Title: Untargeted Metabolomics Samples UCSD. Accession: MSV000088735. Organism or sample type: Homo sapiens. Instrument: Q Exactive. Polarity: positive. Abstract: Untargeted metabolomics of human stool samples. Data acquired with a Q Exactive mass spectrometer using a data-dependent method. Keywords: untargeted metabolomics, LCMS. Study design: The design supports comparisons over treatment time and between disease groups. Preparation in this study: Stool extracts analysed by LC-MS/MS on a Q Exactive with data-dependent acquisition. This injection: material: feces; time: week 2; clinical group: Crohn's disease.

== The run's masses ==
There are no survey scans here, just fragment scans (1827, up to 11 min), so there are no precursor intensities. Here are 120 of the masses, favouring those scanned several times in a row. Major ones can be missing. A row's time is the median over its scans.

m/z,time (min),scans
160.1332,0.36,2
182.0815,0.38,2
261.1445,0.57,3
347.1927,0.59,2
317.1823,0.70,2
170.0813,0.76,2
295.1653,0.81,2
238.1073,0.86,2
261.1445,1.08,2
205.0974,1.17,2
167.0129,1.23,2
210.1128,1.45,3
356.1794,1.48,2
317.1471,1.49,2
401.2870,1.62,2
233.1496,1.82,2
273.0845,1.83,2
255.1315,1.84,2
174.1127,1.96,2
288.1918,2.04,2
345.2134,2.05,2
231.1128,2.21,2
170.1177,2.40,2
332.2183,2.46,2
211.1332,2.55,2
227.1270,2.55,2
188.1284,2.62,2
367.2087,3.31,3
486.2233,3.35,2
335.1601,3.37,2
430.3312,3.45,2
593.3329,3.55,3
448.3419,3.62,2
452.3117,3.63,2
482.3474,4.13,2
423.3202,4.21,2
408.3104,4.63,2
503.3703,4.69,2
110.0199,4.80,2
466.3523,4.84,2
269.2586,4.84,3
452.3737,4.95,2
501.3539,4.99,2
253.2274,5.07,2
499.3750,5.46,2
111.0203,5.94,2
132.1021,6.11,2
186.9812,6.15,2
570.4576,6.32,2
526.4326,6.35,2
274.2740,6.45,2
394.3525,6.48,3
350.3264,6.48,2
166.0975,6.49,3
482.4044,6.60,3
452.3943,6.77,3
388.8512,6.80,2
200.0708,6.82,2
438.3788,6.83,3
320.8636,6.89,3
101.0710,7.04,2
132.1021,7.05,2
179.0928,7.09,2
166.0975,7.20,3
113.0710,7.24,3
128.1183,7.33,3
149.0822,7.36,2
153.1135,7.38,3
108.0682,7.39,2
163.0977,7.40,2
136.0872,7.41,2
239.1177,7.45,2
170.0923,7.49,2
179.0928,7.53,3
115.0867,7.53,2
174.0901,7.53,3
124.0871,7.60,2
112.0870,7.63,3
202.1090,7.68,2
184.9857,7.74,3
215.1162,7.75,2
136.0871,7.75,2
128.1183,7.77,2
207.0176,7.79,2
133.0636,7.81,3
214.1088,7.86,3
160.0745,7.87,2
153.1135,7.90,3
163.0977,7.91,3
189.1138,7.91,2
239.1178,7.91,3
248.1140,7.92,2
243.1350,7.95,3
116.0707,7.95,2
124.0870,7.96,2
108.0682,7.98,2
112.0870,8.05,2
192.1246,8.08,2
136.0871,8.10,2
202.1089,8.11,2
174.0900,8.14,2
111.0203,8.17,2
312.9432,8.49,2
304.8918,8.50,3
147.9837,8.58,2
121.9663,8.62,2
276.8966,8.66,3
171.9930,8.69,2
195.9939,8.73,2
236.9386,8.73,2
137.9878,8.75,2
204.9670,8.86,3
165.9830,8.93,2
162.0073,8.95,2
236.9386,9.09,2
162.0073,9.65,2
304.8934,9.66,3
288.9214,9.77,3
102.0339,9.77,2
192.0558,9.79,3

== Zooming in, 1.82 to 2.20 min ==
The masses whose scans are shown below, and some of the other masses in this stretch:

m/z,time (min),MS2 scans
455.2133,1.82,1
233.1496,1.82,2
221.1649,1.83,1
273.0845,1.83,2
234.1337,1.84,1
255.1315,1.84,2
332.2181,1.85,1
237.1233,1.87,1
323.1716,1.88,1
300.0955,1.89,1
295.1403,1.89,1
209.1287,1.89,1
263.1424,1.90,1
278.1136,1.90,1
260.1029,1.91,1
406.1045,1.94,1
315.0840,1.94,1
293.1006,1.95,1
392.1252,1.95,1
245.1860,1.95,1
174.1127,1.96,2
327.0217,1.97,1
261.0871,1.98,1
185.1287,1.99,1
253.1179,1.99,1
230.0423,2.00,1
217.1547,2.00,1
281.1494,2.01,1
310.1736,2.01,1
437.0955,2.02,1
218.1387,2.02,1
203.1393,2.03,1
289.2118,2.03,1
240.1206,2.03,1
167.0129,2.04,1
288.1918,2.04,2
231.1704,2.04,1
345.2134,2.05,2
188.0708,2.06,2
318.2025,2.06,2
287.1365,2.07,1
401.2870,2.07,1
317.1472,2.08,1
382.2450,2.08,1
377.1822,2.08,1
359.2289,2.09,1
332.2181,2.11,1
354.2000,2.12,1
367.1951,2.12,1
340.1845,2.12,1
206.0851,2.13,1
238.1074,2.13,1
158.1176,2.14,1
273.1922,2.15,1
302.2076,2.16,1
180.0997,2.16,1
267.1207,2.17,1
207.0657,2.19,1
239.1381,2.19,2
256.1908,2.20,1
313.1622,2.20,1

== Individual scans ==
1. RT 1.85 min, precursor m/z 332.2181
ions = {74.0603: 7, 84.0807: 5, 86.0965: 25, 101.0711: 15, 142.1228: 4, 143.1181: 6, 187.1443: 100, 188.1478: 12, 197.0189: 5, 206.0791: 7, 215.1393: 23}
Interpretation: Ion C15H30N3O5+, likely [M+H]+ of C15H29N3O5; structure open.
Annotated peaks:
- 74.0603 C3H8NO+
- 84.0807 C5H10N+
- 86.0965 C5H12N+
- 101.0711 C4H9N2O+
- 142.1228 C8H16NO+
- 143.1181 C7H15N2O+
- 187.1443 C9H19N2O2+
- 215.1393 C10H19N2O3+
Structure candidates for C15H29N3O5 [M+H]+, most likely first:
- Thr-Leu-Val, CC(C)CC(NC(=O)C(N)C(C)O)C(=O)NC(C(=O)O)C(C)C, p=16%
- Thr-Ile-Val, CCC(C)C(NC(=O)C(N)C(C)O)C(=O)NC(C(=O)O)C(C)C, p=11%
- none of these, p=73%

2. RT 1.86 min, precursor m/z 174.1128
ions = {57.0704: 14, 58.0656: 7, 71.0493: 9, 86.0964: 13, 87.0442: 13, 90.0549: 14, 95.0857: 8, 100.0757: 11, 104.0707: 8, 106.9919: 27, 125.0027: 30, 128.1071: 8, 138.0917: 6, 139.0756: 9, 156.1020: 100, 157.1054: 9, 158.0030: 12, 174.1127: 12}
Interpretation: Ion C8H16NO3+, likely [M+H]+ of C8H15NO3; structure open.
Annotated peaks:
- 57.0704 C4H9+
- 58.0656 C3H8N+
- 71.0493 C4H7O+
- 86.0964 C5H12N+
- 87.0442 C4H7O2+
- 90.0549 C3H8NO2+
- 95.0857 C7H11+
- 100.0757 C5H10NO+
- 104.0707 C4H10NO2+
- 128.1071 C7H14NO+
- 138.0917 C8H12NO+
- 139.0756 C8H11O2+
- 156.1020 C8H14NO2+
- 174.1127 C8H16NO3+ (precursor)

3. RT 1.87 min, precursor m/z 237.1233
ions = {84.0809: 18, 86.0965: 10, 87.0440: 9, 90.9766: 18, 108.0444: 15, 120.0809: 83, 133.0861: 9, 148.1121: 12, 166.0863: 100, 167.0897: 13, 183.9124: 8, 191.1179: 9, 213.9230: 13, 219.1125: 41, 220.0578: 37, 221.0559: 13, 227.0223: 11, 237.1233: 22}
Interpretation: Ion C12H17N2O3+, likely [M+H]+ of C12H16N2O3; structure open.
Annotated peaks:
- 84.0809 C5H10N+
- 86.0965 C5H12N+
- 87.0440 C4H7O2+
- 108.0444 C6H6NO+
- 120.0809 C8H10N+
- 148.1121 C10H14N+
- 166.0863 C9H12NO2+
- 191.1179 C11H15N2O+
- 219.1125 C12H15N2O2+
- 237.1233 C12H17N2O3+ (precursor)
Structure candidates for C12H16N2O3 [M+H]+, most likely first:
- beta-Ala-Phe, NCCC(=O)NC(Cc1ccccc1)C(=O)O, p=22%
- Ala-phe, CC(N)C(=O)NC(Cc1ccccc1)C(=O)O, p=21%
- none of these, p=57%

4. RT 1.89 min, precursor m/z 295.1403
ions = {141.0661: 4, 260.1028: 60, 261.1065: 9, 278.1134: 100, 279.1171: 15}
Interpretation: Ion C13H19N4O4+, likely [M+NH4]+ of C13H15N3O4; structure open.
Annotated peaks:
- 141.0661 C6H9N2O2+
- 260.1028 C13H14N3O3+
- 278.1134 C13H16N3O4+

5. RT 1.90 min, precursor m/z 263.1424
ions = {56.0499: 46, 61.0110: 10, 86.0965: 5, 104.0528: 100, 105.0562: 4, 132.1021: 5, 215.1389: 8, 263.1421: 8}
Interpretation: Ion C11H23N2O3S+, likely [M+H]+ of C11H22N2O3S; structure open.
Annotated peaks:
- 56.0499 C3H6N+
- 61.0110 C2H5S+
- 86.0965 C5H12N+
- 104.0528 C4H10NS+
- 132.1021 C6H14NO2+
- 215.1389 C10H19N2O3+
- 263.1421 C11H23N2O3S+ (precursor)
Structure candidates for C11H22N2O3S [M+H]+, most likely first:
- methionylisoleucine, CCC(C)C(NC(=O)C(N)CCSC)C(=O)O, p=42%
- Met-Leu, CSCCC(N)C(=O)NC(CC(C)C)C(=O)O, p=17%
- none of these, p=41%

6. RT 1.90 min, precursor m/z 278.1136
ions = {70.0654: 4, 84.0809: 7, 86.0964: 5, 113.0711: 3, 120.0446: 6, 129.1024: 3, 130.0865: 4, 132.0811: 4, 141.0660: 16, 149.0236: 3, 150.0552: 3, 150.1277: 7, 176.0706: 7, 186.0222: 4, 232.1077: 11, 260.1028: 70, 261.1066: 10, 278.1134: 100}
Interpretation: Appears at about the same time as scan 4, and the two masses fit one molecule, C13H15N3O4, as [M+NH4]+ there and [M+H]+ here. That would make the ion C13H16N3O4+.
Annotated peaks:
- 70.0654 C4H8N+
- 84.0809 C5H10N+
- 86.0964 C5H12N+
- 113.0711 C5H9N2O+
- 120.0446 C7H6NO+
- 130.0865 C6H12NO2+
- 132.0811 C9H10N+
- 141.0660 C6H9N2O2+
- 149.0236 C8H5O3+
- 150.0552 C8H8NO2+
- 150.1277 C10H16N+
- 176.0706 C10H10NO2+
- 232.1077 C12H14N3O2+
- 260.1028 C13H14N3O3+
- 278.1134 C13H16N3O4+ (precursor)

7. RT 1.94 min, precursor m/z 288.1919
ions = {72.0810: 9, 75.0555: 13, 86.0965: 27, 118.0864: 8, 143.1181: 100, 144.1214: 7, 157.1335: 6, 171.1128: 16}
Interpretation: Ion C13H26N3O4+, likely [M+H]+ of C13H25N3O4; structure open.
Annotated peaks:
- 72.0810 C4H10N+
- 75.0555 C2H7N2O+
- 86.0965 C5H12N+
- 118.0864 C5H12NO2+
- 143.1181 C7H15N2O+
- 157.1335 C8H17N2O+
- 171.1128 C8H15N2O2+
Structure candidates for C13H25N3O4 [M+H]+, most likely first:
- Gly-Ile-Val, CCC(C)C(NC(=O)CN)C(=O)NC(C(=O)O)C(C)C, p=23%
- Gly-Leu-Val, CC(C)CC(NC(=O)CN)C(=O)NC(C(=O)O)C(C)C, p=7%
- none of these, p=70%

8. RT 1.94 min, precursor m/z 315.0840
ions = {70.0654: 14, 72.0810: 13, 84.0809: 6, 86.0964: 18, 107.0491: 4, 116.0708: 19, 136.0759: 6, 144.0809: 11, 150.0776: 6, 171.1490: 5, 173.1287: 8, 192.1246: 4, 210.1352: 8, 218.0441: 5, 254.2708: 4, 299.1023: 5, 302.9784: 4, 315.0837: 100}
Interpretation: Small ions: 173.1287 C8H17N2O2+, 150.0776 C6H8N5+, 144.0809 C10H10N+, 136.0759 C8H10NO+, 116.0708 C5H10NO2+, 107.0491 C7H7O+, 86.0964 C5H12N+, 84.0809 C5H10N+, 72.0810 C4H10N+, 70.0654 C4H8N+. Often a marker: 136.0759 (tyrosine immonium), 86.0964 (leucine or isoleucine immonium), 84.0809 (lysine or pipecolate immonium); isomers are possible.

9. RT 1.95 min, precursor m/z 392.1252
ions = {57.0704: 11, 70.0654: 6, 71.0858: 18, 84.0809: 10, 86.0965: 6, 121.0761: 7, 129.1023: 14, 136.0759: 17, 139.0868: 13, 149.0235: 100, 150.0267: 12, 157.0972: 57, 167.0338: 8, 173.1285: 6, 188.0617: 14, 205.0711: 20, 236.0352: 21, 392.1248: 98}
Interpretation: Small ions: 173.1285 C8H17N2O2+, 157.0972 C7H13N2O2+, 139.0868 C7H11N2O+, 136.0759 C8H10NO+, 129.1023 C6H13N2O+, 121.0761 C7H9N2+, 86.0965 C5H12N+, 84.0809 C5H10N+, 71.0858 C5H11+, 70.0654 C4H8N+, 57.0704 C4H9+. Often a marker: 136.0759 (tyrosine immonium); isomers are possible. Formula candidates: C16H21F3N3O3S+, score 0.21; C16H23N3NaO5S+, score 0.12.

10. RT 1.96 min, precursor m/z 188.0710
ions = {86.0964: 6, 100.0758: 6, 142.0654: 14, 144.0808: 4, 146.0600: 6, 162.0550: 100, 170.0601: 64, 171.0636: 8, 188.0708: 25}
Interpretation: Composition C11H10NO2+; not identified further.
Annotated peaks:
- 142.0654 C10H8N+
- 144.0808 C10H10N+
- 146.0600 C9H8NO+
- 162.0550 C9H8NO2+
- 170.0601 C11H8NO+
- 188.0708 C11H10NO2+ (precursor)

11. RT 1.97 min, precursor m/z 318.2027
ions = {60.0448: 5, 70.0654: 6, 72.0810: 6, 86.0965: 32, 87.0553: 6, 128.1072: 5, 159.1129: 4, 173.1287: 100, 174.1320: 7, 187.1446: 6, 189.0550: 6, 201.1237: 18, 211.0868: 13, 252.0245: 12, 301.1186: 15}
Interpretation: Ion C14H28N3O5+, likely [M+H]+ of C14H27N3O5; structure open.
Annotated peaks:
- 60.0448 C2H6NO+
- 70.0654 C4H8N+
- 72.0810 C4H10N+
- 86.0965 C5H12N+
- 87.0553 C3H7N2O+
- 128.1072 C7H14NO+
- 159.1129 C7H15N2O2+
- 173.1287 C8H17N2O2+
- 187.1446 C9H19N2O2+
- 201.1237 C9H17N2O3+
Structure candidates for C14H27N3O5 [M+H]+, most likely first:
- Ser-Ile-Val, CCC(C)C(NC(=O)C(N)CO)C(=O)NC(C(=O)O)C(C)C, p=35%
- Ser-Leu-Val, CC(C)CC(NC(=O)C(N)CO)C(=O)NC(C(=O)O)C(C)C, p=11%
- none of these, p=54%

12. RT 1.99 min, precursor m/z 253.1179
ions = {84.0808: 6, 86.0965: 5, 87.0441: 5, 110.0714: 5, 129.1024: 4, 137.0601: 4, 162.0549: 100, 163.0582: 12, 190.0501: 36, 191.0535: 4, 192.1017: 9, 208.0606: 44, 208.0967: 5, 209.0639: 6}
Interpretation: Ion C12H17N2O4+, likely [M+NH4]+ of C12H13NO4; structure open.
Annotated peaks:
- 84.0808 C5H10N+
- 86.0965 C5H12N+
- 87.0441 C4H7O2+
- 129.1024 C6H13N2O+
- 137.0601 C8H9O2+
- 162.0549 C9H8NO2+
- 190.0501 C10H8NO3+
- 192.1017 C11H14NO2+
- 208.0606 C10H10NO4+
- 208.0967 C11H14NO3+

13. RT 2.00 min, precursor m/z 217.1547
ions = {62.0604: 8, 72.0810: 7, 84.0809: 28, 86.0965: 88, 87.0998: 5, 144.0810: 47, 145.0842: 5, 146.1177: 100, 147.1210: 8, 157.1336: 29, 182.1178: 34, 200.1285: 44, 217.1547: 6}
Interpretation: Ion C10H21N2O3+, likely [M+H]+ of C10H20N2O3; structure open.
Annotated peaks:
- 62.0604 C2H8NO+
- 72.0810 C4H10N+
- 84.0809 C5H10N+
- 86.0965 C5H12N+
- 146.1177 C7H16NO2+
- 157.1336 C8H17N2O+
- 182.1178 C10H16NO2+
- 200.1285 C10H18NO3+
- 217.1547 C10H21N2O3+ (precursor)
Structure candidates for C10H20N2O3 [M+H]+, most likely first:
- COC(=O)C(CC(C)C)NC(=O)C(C)N (in silico), p=7%
- CCC(C)C(NC(=O)C(C)N)C(=O)OC (in silico), p=3%
- none of these, p=90%

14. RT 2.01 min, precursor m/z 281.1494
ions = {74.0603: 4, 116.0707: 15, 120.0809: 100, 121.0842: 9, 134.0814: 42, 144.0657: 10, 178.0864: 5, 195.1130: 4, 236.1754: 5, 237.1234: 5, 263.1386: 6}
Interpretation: Ion C14H21N2O4+, likely [M+H]+ of C14H20N2O4; structure open.
Annotated peaks:
- 74.0603 C3H8NO+
- 116.0707 C5H10NO2+
- 120.0809 C8H10N+
- 134.0814 C5H12NO3+
- 144.0657 C6H10NO3+
- 178.0864 C10H12NO2+
- 195.1130 C10H15N2O2+
- 237.1234 C12H17N2O3+
- 263.1386 C14H19N2O3+
Structure candidates for C14H20N2O4 [M+H]+, most likely first:
- COC(=O)C(NC(=O)C(N)Cc1ccccc1)C(C)O (in silico), p=21%
- none of these, p=79%

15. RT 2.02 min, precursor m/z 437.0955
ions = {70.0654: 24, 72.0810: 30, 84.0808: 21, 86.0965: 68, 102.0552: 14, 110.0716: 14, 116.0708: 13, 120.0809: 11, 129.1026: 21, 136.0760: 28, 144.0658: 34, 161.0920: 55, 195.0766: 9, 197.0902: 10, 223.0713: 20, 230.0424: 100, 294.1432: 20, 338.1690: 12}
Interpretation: Formula candidates: C15H22N2O11P+, score 0.81. Top candidate: [M+H]+ of C15H21N2O11P. Assuming C15H22N2O11P+: fragment formulas: 230.0424 C5H13NO7P+, 223.0713 C10H11N2O4+, 195.0766 C9H11N2O3+, 161.0920 C6H13N2O3+, 144.0658 C6H10NO3+, 136.0760 C8H10NO+, 129.1026 C6H13N2O+, 120.0809 C8H10N+, 116.0708 C5H10NO2+, 102.0552 C4H8NO2+, 86.0965 C5H12N+, 84.0808 C5H10N+, 72.0810 C4H10N+, 70.0654 C4H8N+.

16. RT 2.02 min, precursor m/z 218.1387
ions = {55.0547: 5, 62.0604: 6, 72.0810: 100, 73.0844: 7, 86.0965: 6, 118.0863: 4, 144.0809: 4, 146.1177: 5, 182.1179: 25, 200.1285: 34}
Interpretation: Composition C10H20NO4+; not identified further.
Annotated peaks:
- 55.0547 C4H7+
- 62.0604 C2H8NO+
- 72.0810 C4H10N+
- 86.0965 C5H12N+
- 118.0863 C5H12NO2+
- 146.1177 C7H16NO2+
- 182.1179 C10H16NO2+
- 200.1285 C10H18NO3+

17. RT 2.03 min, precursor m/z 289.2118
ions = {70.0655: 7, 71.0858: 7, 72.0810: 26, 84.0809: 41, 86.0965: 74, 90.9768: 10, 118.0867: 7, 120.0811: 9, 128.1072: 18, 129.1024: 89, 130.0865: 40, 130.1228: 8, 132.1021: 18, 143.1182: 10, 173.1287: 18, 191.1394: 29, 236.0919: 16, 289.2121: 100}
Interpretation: Composition C14H29N2O4+; not identified further.
Annotated peaks:
- 70.0655 C4H8N+
- 71.0858 C5H11+
- 72.0810 C4H10N+
- 84.0809 C5H10N+
- 86.0965 C5H12N+
- 118.0867 C5H12NO2+
- 120.0811 C8H10N+
- 128.1072 C7H14NO+
- 129.1024 C6H13N2O+
- 130.0865 C6H12NO2+
- 130.1228 C7H16NO+
- 132.1021 C6H14NO2+
- 143.1182 C7H15N2O+
- 173.1287 C8H17N2O2+
- 191.1394 C8H19N2O3+
- 289.2121 C14H29N2O4+ (precursor)

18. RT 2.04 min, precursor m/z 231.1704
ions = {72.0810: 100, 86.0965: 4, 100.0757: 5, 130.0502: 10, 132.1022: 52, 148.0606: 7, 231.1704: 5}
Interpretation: Ion C11H23N2O3+, likely [M+H]+ of C11H22N2O3; structure open. Likely class: Carboxylic acids and derivatives.
Annotated peaks:
- 72.0810 C4H10N+
- 86.0965 C5H12N+
- 100.0757 C5H10NO+
- 130.0502 C5H8NO3+
- 132.1022 C6H14NO2+
- 231.1704 C11H23N2O3+ (precursor)

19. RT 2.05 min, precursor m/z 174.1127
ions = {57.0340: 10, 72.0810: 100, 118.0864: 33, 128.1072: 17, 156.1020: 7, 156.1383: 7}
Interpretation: Ion C8H16NO3+, likely [M+H]+ of C8H15NO3; structure open.
Annotated peaks:
- 57.0340 C3H5O+
- 72.0810 C4H10N+
- 118.0864 C5H12NO2+
- 128.1072 C7H14NO+
- 156.1020 C8H14NO2+

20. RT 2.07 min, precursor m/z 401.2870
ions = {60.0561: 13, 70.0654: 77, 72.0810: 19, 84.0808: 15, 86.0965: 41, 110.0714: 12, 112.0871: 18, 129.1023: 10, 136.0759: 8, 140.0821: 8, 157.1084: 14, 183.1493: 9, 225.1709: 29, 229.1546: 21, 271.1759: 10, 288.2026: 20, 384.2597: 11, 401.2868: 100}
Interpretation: Ion C18H37N6O4+, likely [M+H]+ of C18H36N6O4; structure open.
Annotated peaks:
- 70.0654 C4H8N+
- 72.0810 C4H10N+
- 84.0808 C5H10N+
- 86.0965 C5H12N+
- 110.0714 C5H8N3+
- 112.0871 C5H10N3+
- 129.1023 C6H13N2O+
- 136.0759 C8H10NO+
- 140.0821 C6H10N3O+
- 157.1084 C6H13N4O+
- 183.1493 C10H19N2O+
- 225.1709 C11H21N4O+
- 229.1546 C11H21N2O3+
- 271.1759 C12H23N4O3+
- 288.2026 C12H26N5O3+
- 384.2597 C18H34N5O4+
- 401.2868 C18H37N6O4+ (precursor)
Structure candidates for C18H36N6O4 [M+H]+, most likely first:
- Arg-Ile-Ile, CCC(C)C(NC(=O)C(NC(=O)C(N)CCCN=C(N)N)C(C)CC)C(=O)O, p=8%
- Arg-Ile-Leu, CCC(C)C(NC(=O)C(N)CCCN=C(N)N)C(=O)NC(CC(C)C)C(=O)O, p=4%
- Arg-Leu-Ile, CCC(C)C(NC(=O)C(CC(C)C)NC(=O)C(N)CCCN=C(N)N)C(=O)O, p=4%
- none of these, p=84%

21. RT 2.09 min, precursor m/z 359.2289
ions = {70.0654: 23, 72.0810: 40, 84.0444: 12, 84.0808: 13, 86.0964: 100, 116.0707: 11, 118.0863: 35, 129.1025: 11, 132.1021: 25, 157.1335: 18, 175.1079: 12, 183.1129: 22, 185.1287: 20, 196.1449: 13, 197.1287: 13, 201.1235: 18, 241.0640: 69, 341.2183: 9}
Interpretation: Ion C16H31N4O5+, likely [M+H]+ of C16H30N4O5; structure open.
Annotated peaks:
- 70.0654 C4H8N+
- 72.0810 C4H10N+
- 84.0444 C4H6NO+
- 84.0808 C5H10N+
- 86.0964 C5H12N+
- 116.0707 C5H10NO2+
- 118.0863 C5H12NO2+
- 129.1025 C6H13N2O+
- 132.1021 C6H14NO2+
- 157.1335 C8H17N2O+
- 175.1079 C7H15N2O3+
- 183.1129 C9H15N2O2+
- 185.1287 C9H17N2O2+
- 196.1449 C10H18N3O+
- 197.1287 C10H17N2O2+
- 201.1235 C9H17N2O3+
- 341.2183 C16H29N4O4+

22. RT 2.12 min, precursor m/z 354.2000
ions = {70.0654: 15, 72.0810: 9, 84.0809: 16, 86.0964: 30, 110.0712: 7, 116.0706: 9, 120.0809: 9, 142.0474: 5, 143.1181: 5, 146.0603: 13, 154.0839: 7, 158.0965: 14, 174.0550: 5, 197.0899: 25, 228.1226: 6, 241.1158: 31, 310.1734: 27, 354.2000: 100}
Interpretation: Ion C15H29N3NaO5+, likely [M+Na]+ of C15H29N3O5; structure open.
Annotated peaks:
- 70.0654 C4H8N+
- 72.0810 C4H10N+
- 84.0809 C5H10N+
- 86.0964 C5H12N+
- 110.0712 C5H8N3+
- 116.0706 C5H10NO2+
- 120.0809 C8H10N+
- 142.0474 C4H9NNaO3+
- 143.1181 C7H15N2O+
- 146.0603 C9H8NO+
- 154.0839 C6H13NNaO2+
- 158.0965 C11H12N+
- 174.0550 C10H8NO2+
- 197.0899 C7H14N2NaO3+
- 228.1226 C11H18NO4+
- 241.1158 C9H18N2NaO4+
- 310.1734 C13H25N3NaO4+
- 354.2000 C15H29N3NaO5+ (precursor)

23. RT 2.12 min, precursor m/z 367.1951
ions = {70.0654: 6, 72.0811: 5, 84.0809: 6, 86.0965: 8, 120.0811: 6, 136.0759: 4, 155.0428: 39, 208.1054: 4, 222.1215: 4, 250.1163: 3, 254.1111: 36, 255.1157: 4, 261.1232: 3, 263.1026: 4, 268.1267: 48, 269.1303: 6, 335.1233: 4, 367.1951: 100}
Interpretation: Ion C15H28N4NaO5+, likely [M+Na]+ of C15H28N4O5; structure open.
Annotated peaks:
- 70.0654 C4H8N+
- 72.0811 C4H10N+
- 84.0809 C5H10N+
- 86.0965 C5H12N+
- 120.0811 C8H10N+
- 136.0759 C8H10NO+
- 155.0428 C4H8N2NaO3+
- 208.1054 C8H15N3NaO2+
- 222.1215 C9H17N3NaO2+
- 250.1163 C10H17N3NaO3+
- 254.1111 C9H17N3NaO4+
- 261.1232 C14H17N2O3+
- 268.1267 C10H19N3NaO4+
- 367.1951 C15H28N4NaO5+ (precursor)

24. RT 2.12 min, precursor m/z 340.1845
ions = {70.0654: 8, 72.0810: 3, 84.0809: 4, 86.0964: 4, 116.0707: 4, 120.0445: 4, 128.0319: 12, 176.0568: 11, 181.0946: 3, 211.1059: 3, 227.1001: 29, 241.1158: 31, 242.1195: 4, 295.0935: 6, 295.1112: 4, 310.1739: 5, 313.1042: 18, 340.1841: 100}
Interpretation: Elutes with scan 11, and the two masses fit one molecule, C14H27N3O5, as [M+H]+ there and [M+Na]+ here. That would make the ion C14H27N3NaO5+.
Annotated peaks:
- 70.0654 C4H8N+
- 72.0810 C4H10N+
- 84.0809 C5H10N+
- 86.0964 C5H12N+
- 116.0707 C5H10NO2+
- 120.0445 C7H6NO+
- 128.0319 C3H7NNaO3+
- 181.0946 C7H14N2NaO2+
- 211.1059 C8H16N2NaO3+
- 227.1001 C8H16N2NaO4+
- 241.1158 C9H18N2NaO4+
- 310.1739 C13H25N3NaO4+
- 340.1841 C14H27N3NaO5+ (precursor)

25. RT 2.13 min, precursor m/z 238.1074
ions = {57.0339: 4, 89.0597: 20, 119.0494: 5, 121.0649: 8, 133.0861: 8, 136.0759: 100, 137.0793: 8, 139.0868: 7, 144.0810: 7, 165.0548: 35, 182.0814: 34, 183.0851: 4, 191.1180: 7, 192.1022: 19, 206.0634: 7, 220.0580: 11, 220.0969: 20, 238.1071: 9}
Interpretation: [M+H]+ of C12H15NO4; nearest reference c1(O)ccc(CC(NC(=O)CC)C(=O)O)cc1, or a close isomer.
Annotated peaks:
- 57.0339 C3H5O+
- 89.0597 C4H9O2+
- 119.0494 C8H7O+
- 121.0649 C8H9O+
- 133.0861 C6H13O3+
- 136.0759 C8H10NO+
- 165.0548 C9H9O3+
- 182.0814 C9H12NO3+
- 192.1022 C11H14NO2+
- 220.0969 C12H14NO3+
- 238.1071 C12H16NO4+ (precursor)

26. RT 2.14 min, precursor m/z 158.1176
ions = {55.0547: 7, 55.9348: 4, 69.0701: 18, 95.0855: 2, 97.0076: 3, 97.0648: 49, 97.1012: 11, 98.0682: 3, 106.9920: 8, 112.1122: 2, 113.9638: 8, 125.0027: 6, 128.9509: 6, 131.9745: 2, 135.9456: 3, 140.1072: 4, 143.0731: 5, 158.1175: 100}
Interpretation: Composition C8H16NO2+; not identified further.
Annotated peaks:
- 55.0547 C4H7+
- 69.0701 C5H9+
- 95.0855 C7H11+
- 97.0648 C6H9O+
- 97.1012 C7H13+
- 112.1122 C7H14N+
- 140.1072 C8H14NO+
- 158.1175 C8H16NO2+ (precursor)

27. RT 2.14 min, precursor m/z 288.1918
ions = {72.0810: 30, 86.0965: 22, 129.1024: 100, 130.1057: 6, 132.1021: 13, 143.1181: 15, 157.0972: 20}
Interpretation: Ion C13H26N3O4+, likely [M+H]+ of C13H25N3O4; structure open. Likely class: Carboxylic acids and derivatives.
Annotated peaks:
- 72.0810 C4H10N+
- 86.0965 C5H12N+
- 129.1024 C6H13N2O+
- 132.1021 C6H14NO2+
- 143.1181 C7H15N2O+
- 157.0972 C7H13N2O2+
Structure candidates for C13H25N3O4 [M+H]+, most likely first:
- Gly-Val-Leu, CC(C)CC(NC(=O)C(NC(=O)CN)C(C)C)C(=O)O, p=32%
- Gly-Val-Ile, CCC(C)C(NC(=O)C(NC(=O)CN)C(C)C)C(=O)O, p=7%
- none of these, p=61%

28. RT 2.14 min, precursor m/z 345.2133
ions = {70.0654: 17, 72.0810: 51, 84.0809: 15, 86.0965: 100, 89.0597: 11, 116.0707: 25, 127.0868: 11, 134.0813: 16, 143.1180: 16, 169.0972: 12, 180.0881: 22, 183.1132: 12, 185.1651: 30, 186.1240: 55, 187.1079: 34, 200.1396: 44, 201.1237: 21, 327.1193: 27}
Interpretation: Comes out with scan 23, and the two masses fit one molecule, C15H28N4O5, as [M+Na]+ there and [M+H]+ here. That would make the ion C15H29N4O5+.
Annotated peaks:
- 70.0654 C4H8N+
- 72.0810 C4H10N+
- 84.0809 C5H10N+
- 86.0965 C5H12N+
- 89.0597 C4H9O2+
- 116.0707 C5H10NO2+
- 127.0868 C6H11N2O+
- 134.0813 C5H12NO3+
- 143.1180 C7H15N2O+
- 169.0972 C8H13N2O2+
- 183.1132 C9H15N2O2+
- 185.1651 C10H21N2O+
- 186.1240 C8H16N3O2+
- 187.1079 C8H15N2O3+
- 200.1396 C9H18N3O2+
- 201.1237 C9H17N2O3+

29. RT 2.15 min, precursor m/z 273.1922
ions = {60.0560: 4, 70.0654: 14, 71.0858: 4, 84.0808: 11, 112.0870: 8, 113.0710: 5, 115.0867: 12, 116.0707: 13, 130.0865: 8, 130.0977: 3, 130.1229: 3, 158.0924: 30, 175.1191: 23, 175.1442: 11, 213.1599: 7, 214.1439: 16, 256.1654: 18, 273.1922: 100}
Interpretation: Tentative: Arg-C6:0 (C12H24N4O3, [M+H]+), CCCCCC(=O)NC(CCCN=C(N)N)C(=O)O, or a close isomer.
Annotated peaks:
- 70.0654 C4H8N+
- 71.0858 C5H11+
- 112.0870 C5H10N3+
- 113.0710 C5H9N2O+
- 115.0867 C5H11N2O+
- 116.0707 C5H10NO2+
- 130.0977 C5H12N3O+
- 158.0924 C6H12N3O2+
- 175.1191 C6H15N4O2+
- 213.1599 C11H21N2O2+
- 214.1439 C11H20NO3+
- 256.1654 C12H22N3O3+
- 273.1922 C12H25N4O3+ (precursor)

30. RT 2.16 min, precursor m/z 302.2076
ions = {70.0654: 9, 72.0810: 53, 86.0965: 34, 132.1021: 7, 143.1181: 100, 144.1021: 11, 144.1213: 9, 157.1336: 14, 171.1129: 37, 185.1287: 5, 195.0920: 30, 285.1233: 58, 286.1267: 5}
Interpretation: Ion C14H28N3O4+, likely [M+H]+ of C14H27N3O4; structure open.
Annotated peaks:
- 70.0654 C4H8N+
- 72.0810 C4H10N+
- 86.0965 C5H12N+
- 132.1021 C6H14NO2+
- 143.1181 C7H15N2O+
- 144.1021 C7H14NO2+
- 157.1336 C8H17N2O+
- 171.1129 C8H15N2O2+
- 185.1287 C9H17N2O2+
Structure candidates for C14H27N3O4 [M+H]+, most likely first:
- Ala-Val-Ile, CCC(C)C(NC(=O)C(NC(=O)C(C)N)C(C)C)C(=O)O, p=17%
- Ala-Val-Leu, CC(C)CC(NC(=O)C(NC(=O)C(C)N)C(C)C)C(=O)O, p=12%
- none of these, p=71%

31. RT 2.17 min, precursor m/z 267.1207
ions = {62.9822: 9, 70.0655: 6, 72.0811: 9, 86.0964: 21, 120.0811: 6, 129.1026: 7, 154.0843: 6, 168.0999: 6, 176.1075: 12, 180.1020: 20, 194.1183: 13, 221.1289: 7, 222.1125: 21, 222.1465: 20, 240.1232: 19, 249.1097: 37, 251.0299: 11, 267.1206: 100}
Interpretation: Losses from the precursor: H2O to 249.1097. Small ions: 129.1026 C6H13N2O+, 120.0811 C8H10N+, 86.0964 C5H12N+, 72.0811 C4H10N+, 70.0655 C4H8N+. Often a marker: 120.0811 (phenylalanine immonium), 86.0964 (leucine or isoleucine immonium), 70.0655 (proline immonium); isomers are possible.

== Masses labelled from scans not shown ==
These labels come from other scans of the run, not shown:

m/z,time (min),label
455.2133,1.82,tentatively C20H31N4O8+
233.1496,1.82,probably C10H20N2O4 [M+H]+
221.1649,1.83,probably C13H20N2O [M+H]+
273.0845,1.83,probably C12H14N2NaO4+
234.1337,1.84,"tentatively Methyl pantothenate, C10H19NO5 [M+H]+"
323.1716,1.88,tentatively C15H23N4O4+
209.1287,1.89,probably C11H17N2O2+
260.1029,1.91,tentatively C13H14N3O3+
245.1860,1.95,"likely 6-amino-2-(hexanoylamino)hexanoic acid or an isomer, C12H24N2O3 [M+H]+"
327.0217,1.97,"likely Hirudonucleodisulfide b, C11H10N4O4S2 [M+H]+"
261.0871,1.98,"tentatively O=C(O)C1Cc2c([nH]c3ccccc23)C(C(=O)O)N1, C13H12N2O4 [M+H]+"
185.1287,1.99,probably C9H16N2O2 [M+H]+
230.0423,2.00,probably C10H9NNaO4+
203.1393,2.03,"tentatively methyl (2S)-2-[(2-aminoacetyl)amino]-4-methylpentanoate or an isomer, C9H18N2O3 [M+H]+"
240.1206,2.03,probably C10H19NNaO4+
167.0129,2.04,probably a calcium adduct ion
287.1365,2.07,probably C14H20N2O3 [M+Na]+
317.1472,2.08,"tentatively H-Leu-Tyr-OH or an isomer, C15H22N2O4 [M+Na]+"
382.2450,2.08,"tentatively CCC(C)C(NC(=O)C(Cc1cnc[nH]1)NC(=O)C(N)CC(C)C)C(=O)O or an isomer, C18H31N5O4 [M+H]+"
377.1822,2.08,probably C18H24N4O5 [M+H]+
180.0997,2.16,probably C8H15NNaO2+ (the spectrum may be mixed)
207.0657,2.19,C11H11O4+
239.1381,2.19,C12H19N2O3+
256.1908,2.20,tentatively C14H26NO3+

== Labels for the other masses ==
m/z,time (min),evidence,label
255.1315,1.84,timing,probably [M+Na]+ of the molecule that gives 233.1496 (C10H20N2O4)
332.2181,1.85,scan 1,probably C15H29N3O5 [M+H]+
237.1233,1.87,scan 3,probably C12H16N2O3 [M+H]+
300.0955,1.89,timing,probably [M+Na]+ of the molecule that gives 295.1403 (C13H15N3O4)
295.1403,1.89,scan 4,probably C13H15N3O4 [M+NH4]+
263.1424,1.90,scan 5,probably C11H22N2O3S [M+H]+
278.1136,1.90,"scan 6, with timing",probably [M+H]+ of the molecule that gives 295.1403 (C13H15N3O4)
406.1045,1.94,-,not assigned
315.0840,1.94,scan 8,not assigned
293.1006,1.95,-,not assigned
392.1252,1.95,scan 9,not assigned
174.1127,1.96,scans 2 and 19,probably C8H15NO3 [M+H]+
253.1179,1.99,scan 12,probably C12H13NO4 [M+NH4]+
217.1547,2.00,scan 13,probably C10H20N2O3 [M+H]+
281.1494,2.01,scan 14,probably C14H20N2O4 [M+H]+
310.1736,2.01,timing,probably [M+Na]+ of the molecule that gives 288.1918 (C13H25N3O4)
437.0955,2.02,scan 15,not assigned
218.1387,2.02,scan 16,C10H20NO4+
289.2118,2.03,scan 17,C14H29N2O4+
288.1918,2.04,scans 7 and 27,probably C13H25N3O4 [M+H]+
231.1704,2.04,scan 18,probably C11H22N2O3 [M+H]+
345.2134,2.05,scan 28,probably C15H28N4O5 [M+H]+
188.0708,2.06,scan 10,C11H10NO2+
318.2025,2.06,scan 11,probably C14H27N3O5 [M+H]+
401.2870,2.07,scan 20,probably C18H36N6O4 [M+H]+
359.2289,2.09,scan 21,probably C16H30N4O5 [M+H]+
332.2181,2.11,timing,probably [M+H]+ of the molecule that gives 354.2000 (C15H29N3O5)
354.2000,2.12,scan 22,probably C15H29N3O5 [M+Na]+
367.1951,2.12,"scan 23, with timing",probably [M+Na]+ of the molecule that gives 345.2134 (C15H28N4O5)
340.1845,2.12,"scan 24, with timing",probably [M+Na]+ of the molecule that gives 318.2025 (C14H27N3O5)
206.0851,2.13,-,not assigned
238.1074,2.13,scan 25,"tentatively CCC(=O)NC(Cc1ccc(O)cc1)C(=O)O or an isomer, C12H15NO4 [M+H]+"
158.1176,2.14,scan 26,C8H16NO2+
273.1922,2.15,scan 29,"tentatively Arg-C6:0 or an isomer, C12H24N4O3 [M+H]+"
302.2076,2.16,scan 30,probably C14H27N3O4 [M+H]+
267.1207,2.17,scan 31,not assigned
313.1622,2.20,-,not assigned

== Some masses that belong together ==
- At 1.82 min, 2 masses probably come from one molecule, C10H20N2O4: 233.1496 [M+H]+ and 255.1315 [M+Na]+.
- At 1.89 min, 3 masses probably come from one molecule, C13H15N3O4: 295.1403 [M+NH4]+, 278.1136 [M+H]+ and 300.0955 [M+Na]+.
- At 2.04 min, 2 masses probably come from one molecule, C13H25N3O4: 288.1918 [M+H]+ and 310.1736 [M+Na]+.
- At 2.05 min, 2 masses probably come from one molecule, C15H28N4O5: 345.2134 [M+H]+ and 367.1951 [M+Na]+.
- At 2.06 min, 2 masses probably come from one molecule, C14H27N3O5: 318.2025 [M+H]+ and 340.1845 [M+Na]+.
- At 2.12 min, 2 masses probably come from one molecule, C15H29N3O5: 354.2000 [M+Na]+ and 332.2181 [M+H]+.